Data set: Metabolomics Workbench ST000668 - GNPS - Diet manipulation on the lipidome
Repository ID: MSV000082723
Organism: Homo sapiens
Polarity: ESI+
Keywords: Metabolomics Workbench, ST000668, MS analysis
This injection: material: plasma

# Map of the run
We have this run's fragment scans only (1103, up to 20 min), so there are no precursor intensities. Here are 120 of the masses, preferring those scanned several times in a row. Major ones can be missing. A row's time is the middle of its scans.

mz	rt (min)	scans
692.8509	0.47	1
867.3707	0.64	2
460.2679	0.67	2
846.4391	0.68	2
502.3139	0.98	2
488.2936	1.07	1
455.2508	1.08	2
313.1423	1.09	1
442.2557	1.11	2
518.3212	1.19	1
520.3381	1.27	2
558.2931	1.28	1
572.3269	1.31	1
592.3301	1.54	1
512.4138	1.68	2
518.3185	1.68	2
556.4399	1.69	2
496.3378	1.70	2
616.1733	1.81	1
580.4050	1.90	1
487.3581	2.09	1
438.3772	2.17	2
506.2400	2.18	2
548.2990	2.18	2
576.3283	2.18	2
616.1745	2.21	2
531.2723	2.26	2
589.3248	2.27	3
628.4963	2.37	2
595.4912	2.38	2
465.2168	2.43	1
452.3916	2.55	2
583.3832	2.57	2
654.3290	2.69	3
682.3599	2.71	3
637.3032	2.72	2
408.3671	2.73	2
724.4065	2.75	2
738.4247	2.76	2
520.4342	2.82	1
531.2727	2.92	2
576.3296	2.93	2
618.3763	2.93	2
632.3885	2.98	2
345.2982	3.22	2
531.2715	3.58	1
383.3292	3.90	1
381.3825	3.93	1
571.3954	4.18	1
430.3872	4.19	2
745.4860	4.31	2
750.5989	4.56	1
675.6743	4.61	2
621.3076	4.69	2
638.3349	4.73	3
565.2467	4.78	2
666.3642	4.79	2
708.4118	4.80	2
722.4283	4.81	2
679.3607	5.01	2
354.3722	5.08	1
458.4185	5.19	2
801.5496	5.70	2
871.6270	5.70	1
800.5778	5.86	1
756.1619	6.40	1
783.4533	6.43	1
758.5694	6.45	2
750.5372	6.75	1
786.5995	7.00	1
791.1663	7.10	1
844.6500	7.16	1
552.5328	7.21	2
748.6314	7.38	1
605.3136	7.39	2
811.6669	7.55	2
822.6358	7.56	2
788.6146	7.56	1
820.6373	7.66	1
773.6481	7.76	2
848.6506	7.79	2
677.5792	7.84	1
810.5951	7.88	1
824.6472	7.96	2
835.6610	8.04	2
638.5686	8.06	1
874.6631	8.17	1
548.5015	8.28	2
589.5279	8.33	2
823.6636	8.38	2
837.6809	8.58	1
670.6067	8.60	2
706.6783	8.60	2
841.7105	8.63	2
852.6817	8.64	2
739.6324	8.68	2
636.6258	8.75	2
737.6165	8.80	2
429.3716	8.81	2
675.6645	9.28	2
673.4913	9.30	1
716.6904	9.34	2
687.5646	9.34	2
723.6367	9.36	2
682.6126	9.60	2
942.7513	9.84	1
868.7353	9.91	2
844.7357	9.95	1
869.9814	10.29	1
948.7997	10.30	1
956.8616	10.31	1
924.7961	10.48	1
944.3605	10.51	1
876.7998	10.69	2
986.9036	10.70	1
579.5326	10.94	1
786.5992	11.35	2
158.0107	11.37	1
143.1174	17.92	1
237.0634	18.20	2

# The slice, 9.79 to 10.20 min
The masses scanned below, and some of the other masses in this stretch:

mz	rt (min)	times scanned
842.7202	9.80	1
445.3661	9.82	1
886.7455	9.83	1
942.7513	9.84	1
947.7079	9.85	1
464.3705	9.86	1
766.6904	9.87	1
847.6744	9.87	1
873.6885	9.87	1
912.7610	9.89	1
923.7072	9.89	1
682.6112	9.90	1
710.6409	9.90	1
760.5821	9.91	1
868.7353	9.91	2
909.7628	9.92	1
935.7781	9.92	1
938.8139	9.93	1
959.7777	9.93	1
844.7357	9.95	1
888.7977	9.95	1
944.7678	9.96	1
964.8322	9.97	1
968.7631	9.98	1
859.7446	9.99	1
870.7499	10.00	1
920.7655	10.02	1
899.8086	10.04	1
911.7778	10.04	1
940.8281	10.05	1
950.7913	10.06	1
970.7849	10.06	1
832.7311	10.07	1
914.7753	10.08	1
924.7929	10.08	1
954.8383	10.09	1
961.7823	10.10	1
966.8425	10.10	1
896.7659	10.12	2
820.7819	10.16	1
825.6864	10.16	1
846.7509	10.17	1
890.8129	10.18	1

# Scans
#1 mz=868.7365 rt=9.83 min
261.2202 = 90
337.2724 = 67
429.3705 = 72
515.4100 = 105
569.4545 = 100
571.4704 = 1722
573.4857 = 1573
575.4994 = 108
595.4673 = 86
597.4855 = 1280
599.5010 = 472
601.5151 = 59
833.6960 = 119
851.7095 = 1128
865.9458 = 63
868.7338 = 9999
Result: triacylglycerol; TG 52:6; C55H94O6; [M+NH4]+. Sum composition; the individual chains are not resolved.
Peak formulas, by exact mass: 261.2202 C18H29O+ | 429.3705 C29H49O2+ | 515.4100 C33H55O4+ | 569.4545 C37H61O4+ | 571.4704 C37H63O4+ | 573.4857 C37H65O4+ | 575.4994 C37H67O4+ | 597.4855 C39H65O4+ | 599.5010 C39H67O4+ | 833.6960 C55H93O5+ (loss of H2O + NH3) | 851.7095 C55H95O6+ (loss of NH3) | 868.7338 C55H98NO6+ (precursor)

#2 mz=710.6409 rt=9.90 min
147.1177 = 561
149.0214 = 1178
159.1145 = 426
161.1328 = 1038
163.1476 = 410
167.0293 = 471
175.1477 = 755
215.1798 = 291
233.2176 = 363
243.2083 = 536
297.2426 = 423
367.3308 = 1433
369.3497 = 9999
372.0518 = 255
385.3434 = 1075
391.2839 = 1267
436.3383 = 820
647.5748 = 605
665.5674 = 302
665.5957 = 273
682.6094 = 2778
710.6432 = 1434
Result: Precursor loses C2H4 to 682.6094. Small ions: 161.1328 C12H17+.

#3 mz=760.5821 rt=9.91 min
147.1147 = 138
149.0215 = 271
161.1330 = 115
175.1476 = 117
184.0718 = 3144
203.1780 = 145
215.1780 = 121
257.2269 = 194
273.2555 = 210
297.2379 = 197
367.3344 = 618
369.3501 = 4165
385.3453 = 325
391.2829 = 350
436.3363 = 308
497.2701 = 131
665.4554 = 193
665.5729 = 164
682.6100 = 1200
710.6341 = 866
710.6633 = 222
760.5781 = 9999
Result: Lipid: PC 34:1 (C42H82NO8P, [M+H]+). Sum composition; the individual chains are not resolved.
Peak formulas, by exact mass: 257.2269 C19H29+ | 367.3344 C27H43+ | 369.3501 C27H45+ | 385.3453 C27H45O+ | 391.2829 C24H39O4+ | 760.5781 C42H83NO8P+ (precursor)

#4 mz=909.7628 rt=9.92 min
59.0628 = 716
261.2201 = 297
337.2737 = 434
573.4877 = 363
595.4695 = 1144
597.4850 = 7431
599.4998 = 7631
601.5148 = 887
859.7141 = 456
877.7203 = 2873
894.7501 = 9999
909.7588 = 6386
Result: Ion formula probably C57H101N2O6+. This ion alone may not settle the call. Confidence 0.69.
Peak formulas, by exact mass: 337.2737 C21H37O3+ | 909.7588 C57H101N2O6+ (precursor)

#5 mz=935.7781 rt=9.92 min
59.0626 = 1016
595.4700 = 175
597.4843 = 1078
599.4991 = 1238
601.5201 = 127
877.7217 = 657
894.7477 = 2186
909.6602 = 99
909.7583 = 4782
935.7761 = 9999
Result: Ion formula probably C59H103N2O6+. This ion alone may not settle the call.

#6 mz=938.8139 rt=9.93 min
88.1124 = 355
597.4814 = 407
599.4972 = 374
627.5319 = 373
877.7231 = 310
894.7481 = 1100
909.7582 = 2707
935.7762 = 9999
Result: Ion formula probably C60H108NO6+. A better scan would help confirm this. Some main peaks are unassigned, so the spectrum may be mixed.

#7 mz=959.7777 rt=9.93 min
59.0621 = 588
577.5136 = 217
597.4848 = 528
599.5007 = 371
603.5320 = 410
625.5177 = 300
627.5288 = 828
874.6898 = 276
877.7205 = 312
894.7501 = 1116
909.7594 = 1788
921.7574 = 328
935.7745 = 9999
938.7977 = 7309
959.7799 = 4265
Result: Ion formula probably C61H103N2O6+. This ion alone may not settle the call.

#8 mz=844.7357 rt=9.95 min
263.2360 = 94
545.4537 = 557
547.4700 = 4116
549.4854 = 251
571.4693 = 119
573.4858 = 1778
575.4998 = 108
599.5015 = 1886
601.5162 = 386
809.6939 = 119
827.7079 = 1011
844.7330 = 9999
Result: Level 3: TG 50:4 | C53H94O6 | [M+NH4]+. Only the total of carbons and double bonds is known.
Peak formulas, by exact mass: 545.4537 C35H61O4+ | 547.4700 C35H63O4+ | 549.4854 C35H65O4+ | 573.4858 C37H65O4+ | 599.5015 C39H67O4+ | 601.5162 C39H69O4+ | 827.7079 C53H95O6+ (loss of NH3) | 844.7330 C53H98NO6+ (precursor)

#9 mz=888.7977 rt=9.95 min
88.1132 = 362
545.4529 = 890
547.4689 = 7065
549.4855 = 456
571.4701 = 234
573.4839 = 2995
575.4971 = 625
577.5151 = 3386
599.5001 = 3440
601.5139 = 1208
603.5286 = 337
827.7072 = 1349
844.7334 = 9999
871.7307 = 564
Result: Ion formula C56H106NO6+; adduct and structure open. Confidence 0.98.
Peak formulas, by exact mass: 545.4529 C35H61O4+ | 547.4689 C35H63O4+ | 549.4855 C35H65O4+ | 573.4839 C37H65O4+ | 577.5151 C37H69O4+ | 844.7334 C53H98NO6+ (loss of C3H8)

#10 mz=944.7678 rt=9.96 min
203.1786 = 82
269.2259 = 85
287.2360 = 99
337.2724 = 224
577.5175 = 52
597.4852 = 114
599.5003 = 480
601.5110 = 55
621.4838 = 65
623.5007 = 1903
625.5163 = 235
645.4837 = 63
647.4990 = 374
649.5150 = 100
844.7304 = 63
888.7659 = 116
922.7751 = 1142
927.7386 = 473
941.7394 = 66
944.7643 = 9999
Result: Lipid: TG 58:10 (C61H98O6, [M+NH4]+).
Peak formulas, by exact mass: 203.1786 C15H23+ | 269.2259 C20H29+ | 287.2360 C20H31O+ | 337.2724 C21H37O3+ | 597.4852 C39H65O4+ | 599.5003 C39H67O4+ | 623.5007 C41H67O4+ | 625.5163 C41H69O4+ | 647.4990 C43H67O4+ | 649.5150 C43H69O4+ | 927.7386 C61H99O6+ (loss of NH3) | 944.7643 C61H102NO6+ (precursor)

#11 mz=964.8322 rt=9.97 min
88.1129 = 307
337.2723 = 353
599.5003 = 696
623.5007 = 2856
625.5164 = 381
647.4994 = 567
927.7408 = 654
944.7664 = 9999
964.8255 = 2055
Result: Ion formula probably C62H110NO6+. Some main peaks are unassigned, so the spectrum may be mixed.

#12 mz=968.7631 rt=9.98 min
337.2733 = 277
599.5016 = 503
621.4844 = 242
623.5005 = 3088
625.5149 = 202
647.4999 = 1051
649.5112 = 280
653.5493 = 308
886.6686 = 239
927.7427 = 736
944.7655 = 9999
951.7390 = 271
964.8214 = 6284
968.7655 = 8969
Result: Ion formula C63H102NO6+; adduct and structure open.

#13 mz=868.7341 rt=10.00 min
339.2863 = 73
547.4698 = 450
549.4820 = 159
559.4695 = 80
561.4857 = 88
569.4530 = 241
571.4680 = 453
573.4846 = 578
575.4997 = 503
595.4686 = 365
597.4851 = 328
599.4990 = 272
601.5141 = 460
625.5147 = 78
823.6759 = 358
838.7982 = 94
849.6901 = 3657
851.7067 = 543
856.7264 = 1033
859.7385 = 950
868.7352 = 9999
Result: Ion formula C55H98NO6+; adduct and structure open.

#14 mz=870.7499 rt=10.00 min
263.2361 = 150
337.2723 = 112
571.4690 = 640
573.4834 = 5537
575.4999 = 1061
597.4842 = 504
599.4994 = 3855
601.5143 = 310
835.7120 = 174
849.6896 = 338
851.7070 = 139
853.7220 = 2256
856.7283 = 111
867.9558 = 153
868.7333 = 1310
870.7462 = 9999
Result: Level 4: C55H100NO6+.
Peak formulas, by exact mass: 571.4690 C37H63O4+ | 573.4834 C37H65O4+ | 575.4999 C37H67O4+ | 597.4842 C39H65O4+ | 599.4994 C39H67O4+ | 853.7220 C55H97O6+ (loss of NH3) | 870.7462 C55H100NO6+ (precursor)

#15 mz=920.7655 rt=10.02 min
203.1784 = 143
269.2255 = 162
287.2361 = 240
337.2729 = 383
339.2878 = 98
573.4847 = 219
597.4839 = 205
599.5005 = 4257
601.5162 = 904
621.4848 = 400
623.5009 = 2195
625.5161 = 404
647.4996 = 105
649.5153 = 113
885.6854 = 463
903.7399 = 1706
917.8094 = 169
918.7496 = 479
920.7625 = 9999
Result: [M+NH4]+ of TG 56:8, C59H98O6 (rule-based lipid annotation).
Peak formulas, by exact mass: 287.2361 C20H31O+ | 337.2729 C21H37O3+ | 573.4847 C37H65O4+ | 597.4839 C39H65O4+ | 599.5005 C39H67O4+ | 601.5162 C39H69O4+ | 621.4848 C41H65O4+ | 623.5009 C41H67O4+ | 625.5161 C41H69O4+ | 903.7399 C59H99O6+ (loss of NH3) | 920.7625 C59H102NO6+ (precursor)

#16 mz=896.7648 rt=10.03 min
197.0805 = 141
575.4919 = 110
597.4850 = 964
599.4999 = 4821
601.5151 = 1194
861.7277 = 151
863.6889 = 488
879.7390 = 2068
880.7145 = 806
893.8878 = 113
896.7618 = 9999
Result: triacylglycerol; TG 54:6; C57H98O6; [M+NH4]+.
Peak formulas, by exact mass: 597.4850 C39H65O4+ | 599.4999 C39H67O4+ | 601.5151 C39H69O4+ | 879.7390 C57H99O6+ (loss of NH3) | 896.7618 C57H102NO6+ (precursor)

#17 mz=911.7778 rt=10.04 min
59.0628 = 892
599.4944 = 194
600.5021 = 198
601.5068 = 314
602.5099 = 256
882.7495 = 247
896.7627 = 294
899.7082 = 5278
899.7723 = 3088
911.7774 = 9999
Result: Ion formula C57H103N2O6+; adduct and structure open. This ion alone may not settle the call.

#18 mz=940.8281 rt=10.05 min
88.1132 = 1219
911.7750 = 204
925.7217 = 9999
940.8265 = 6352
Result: Ion formula probably C60H110NO6+. A better scan would help confirm this. Some main peaks are unassigned, so the spectrum may be mixed.

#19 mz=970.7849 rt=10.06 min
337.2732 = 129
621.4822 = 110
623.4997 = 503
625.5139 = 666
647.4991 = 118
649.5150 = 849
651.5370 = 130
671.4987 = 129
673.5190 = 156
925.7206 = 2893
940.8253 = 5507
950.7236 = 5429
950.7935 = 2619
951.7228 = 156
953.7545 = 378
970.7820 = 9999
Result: Ion formula C63H104NO6+; adduct and structure open. Some main peaks are unassigned, so the spectrum may be mixed.

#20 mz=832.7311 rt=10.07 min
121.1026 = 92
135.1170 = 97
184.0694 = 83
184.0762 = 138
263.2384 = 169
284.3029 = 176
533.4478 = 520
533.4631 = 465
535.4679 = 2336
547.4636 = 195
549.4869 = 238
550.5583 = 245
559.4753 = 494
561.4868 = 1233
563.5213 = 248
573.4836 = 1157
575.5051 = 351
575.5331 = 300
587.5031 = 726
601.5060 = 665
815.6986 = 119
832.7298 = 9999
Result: Formula only (level 4): ion C52H98NO6+; adduct uncertain.
Peak formulas, by exact mass: 135.1170 C10H15+ | 184.0762 C12H10NO+ | 549.4869 C35H65O4+ | 550.5583 C36H72NO2+ | 561.4868 C36H65O4+ | 573.4836 C37H65O4+ | 575.5051 C37H67O4+ | 587.5031 C38H67O4+ | 601.5060 C38H67NO4+• | 832.7298 C52H98NO6+ (precursor)

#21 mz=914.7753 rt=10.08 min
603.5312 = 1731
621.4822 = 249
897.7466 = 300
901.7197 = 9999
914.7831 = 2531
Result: Ion formula probably C57H104NO7+. This ion alone may not settle the call. Some main peaks are unassigned, so the spectrum may be mixed.

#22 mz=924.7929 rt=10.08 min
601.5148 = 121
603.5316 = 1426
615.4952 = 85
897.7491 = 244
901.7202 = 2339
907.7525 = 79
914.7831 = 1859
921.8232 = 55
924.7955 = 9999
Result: Ion formula probably C59H104NO6+. The selected precursor is its M+2 isotope peak.

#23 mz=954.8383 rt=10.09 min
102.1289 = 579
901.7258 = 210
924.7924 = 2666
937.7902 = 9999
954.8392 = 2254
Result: Ion formula probably C61H112NO6+. A better scan would help confirm this. Some main peaks are unassigned, so the spectrum may be mixed.

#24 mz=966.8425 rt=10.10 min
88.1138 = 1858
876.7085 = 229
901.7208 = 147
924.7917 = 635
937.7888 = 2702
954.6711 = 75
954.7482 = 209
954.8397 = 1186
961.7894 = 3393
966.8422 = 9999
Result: Ion formula probably C62H112NO6+. A better scan would help confirm this.

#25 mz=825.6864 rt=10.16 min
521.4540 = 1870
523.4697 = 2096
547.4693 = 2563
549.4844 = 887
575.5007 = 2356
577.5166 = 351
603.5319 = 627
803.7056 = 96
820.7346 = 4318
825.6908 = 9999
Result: Ion formula probably C51H94NaO6+. Confidence 0.73. Likely class: Glycerolipids.

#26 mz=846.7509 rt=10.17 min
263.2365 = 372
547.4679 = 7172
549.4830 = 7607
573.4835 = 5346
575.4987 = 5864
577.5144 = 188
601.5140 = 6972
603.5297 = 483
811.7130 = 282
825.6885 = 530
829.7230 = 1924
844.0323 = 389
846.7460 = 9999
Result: Level 3: TG 50:3 | C53H96O6 | [M+NH4]+.
Peak formulas, by exact mass: 263.2365 C18H31O+ | 547.4679 C35H63O4+ | 573.4835 C37H65O4+ | 829.7230 C53H97O6+ (loss of NH3) | 846.7460 C53H100NO6+ (precursor)

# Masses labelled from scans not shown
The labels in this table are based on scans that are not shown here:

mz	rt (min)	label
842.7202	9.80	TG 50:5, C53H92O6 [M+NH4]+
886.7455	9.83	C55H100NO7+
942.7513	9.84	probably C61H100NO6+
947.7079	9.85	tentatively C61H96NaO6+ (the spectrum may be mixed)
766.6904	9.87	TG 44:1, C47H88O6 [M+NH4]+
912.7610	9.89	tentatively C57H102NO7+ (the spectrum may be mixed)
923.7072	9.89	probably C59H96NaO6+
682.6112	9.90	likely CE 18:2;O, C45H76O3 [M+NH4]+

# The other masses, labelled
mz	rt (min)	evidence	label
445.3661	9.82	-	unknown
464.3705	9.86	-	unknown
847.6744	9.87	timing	probably [M+Na]+ of the molecule that gives 842.7202 (TG 50:5)
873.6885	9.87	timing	probably [M+Na]+ of the molecule that gives 868.7353 (TG 52:6)
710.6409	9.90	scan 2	unknown
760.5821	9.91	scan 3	PC 34:1, C42H82NO8P [M+H]+
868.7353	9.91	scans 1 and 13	TG 52:6, C55H94O6 [M+NH4]+
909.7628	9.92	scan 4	tentatively C57H101N2O6+
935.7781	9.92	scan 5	tentatively C59H103N2O6+
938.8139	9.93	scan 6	tentatively C60H108NO6+ (the spectrum may be mixed)
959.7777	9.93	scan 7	tentatively C61H103N2O6+
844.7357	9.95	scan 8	TG 50:4, C53H94O6 [M+NH4]+
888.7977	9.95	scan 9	C56H106NO6+
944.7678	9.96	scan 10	TG 58:10, C61H98O6 [M+NH4]+
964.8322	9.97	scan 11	tentatively C62H110NO6+ (the spectrum may be mixed)
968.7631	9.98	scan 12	probably C63H102NO6+
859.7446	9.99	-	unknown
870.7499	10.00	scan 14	C55H100NO6+
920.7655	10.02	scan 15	TG 56:8, C59H98O6 [M+NH4]+
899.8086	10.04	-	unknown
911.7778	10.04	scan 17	probably C57H103N2O6+
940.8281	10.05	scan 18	tentatively C60H110NO6+ (the spectrum may be mixed)
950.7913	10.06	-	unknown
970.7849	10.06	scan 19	probably C63H104NO6+ (the spectrum may be mixed)
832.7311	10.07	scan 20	C52H98NO6+
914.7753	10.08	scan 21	tentatively C57H104NO7+ (the spectrum may be mixed)
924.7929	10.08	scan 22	perhaps an isotope peak of C59H104NO6+
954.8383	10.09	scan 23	tentatively C61H112NO6+ (the spectrum may be mixed)
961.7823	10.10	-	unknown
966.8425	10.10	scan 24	tentatively C62H112NO6+
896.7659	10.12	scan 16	TG 54:6, C57H98O6 [M+NH4]+
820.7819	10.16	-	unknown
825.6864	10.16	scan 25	tentatively C51H94NaO6+
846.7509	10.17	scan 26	TG 50:3, C53H96O6 [M+NH4]+
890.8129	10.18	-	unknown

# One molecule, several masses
- At 9.80 min, 2 masses probably come from one molecule, TG 50:5 (C53H92O6): 842.7202 [M+NH4]+ and 847.6744 [M+Na]+.
- At 9.91 min, 2 masses probably come from one molecule, TG 52:6 (C55H94O6): 868.7353 [M+NH4]+ and 873.6885 [M+Na]+.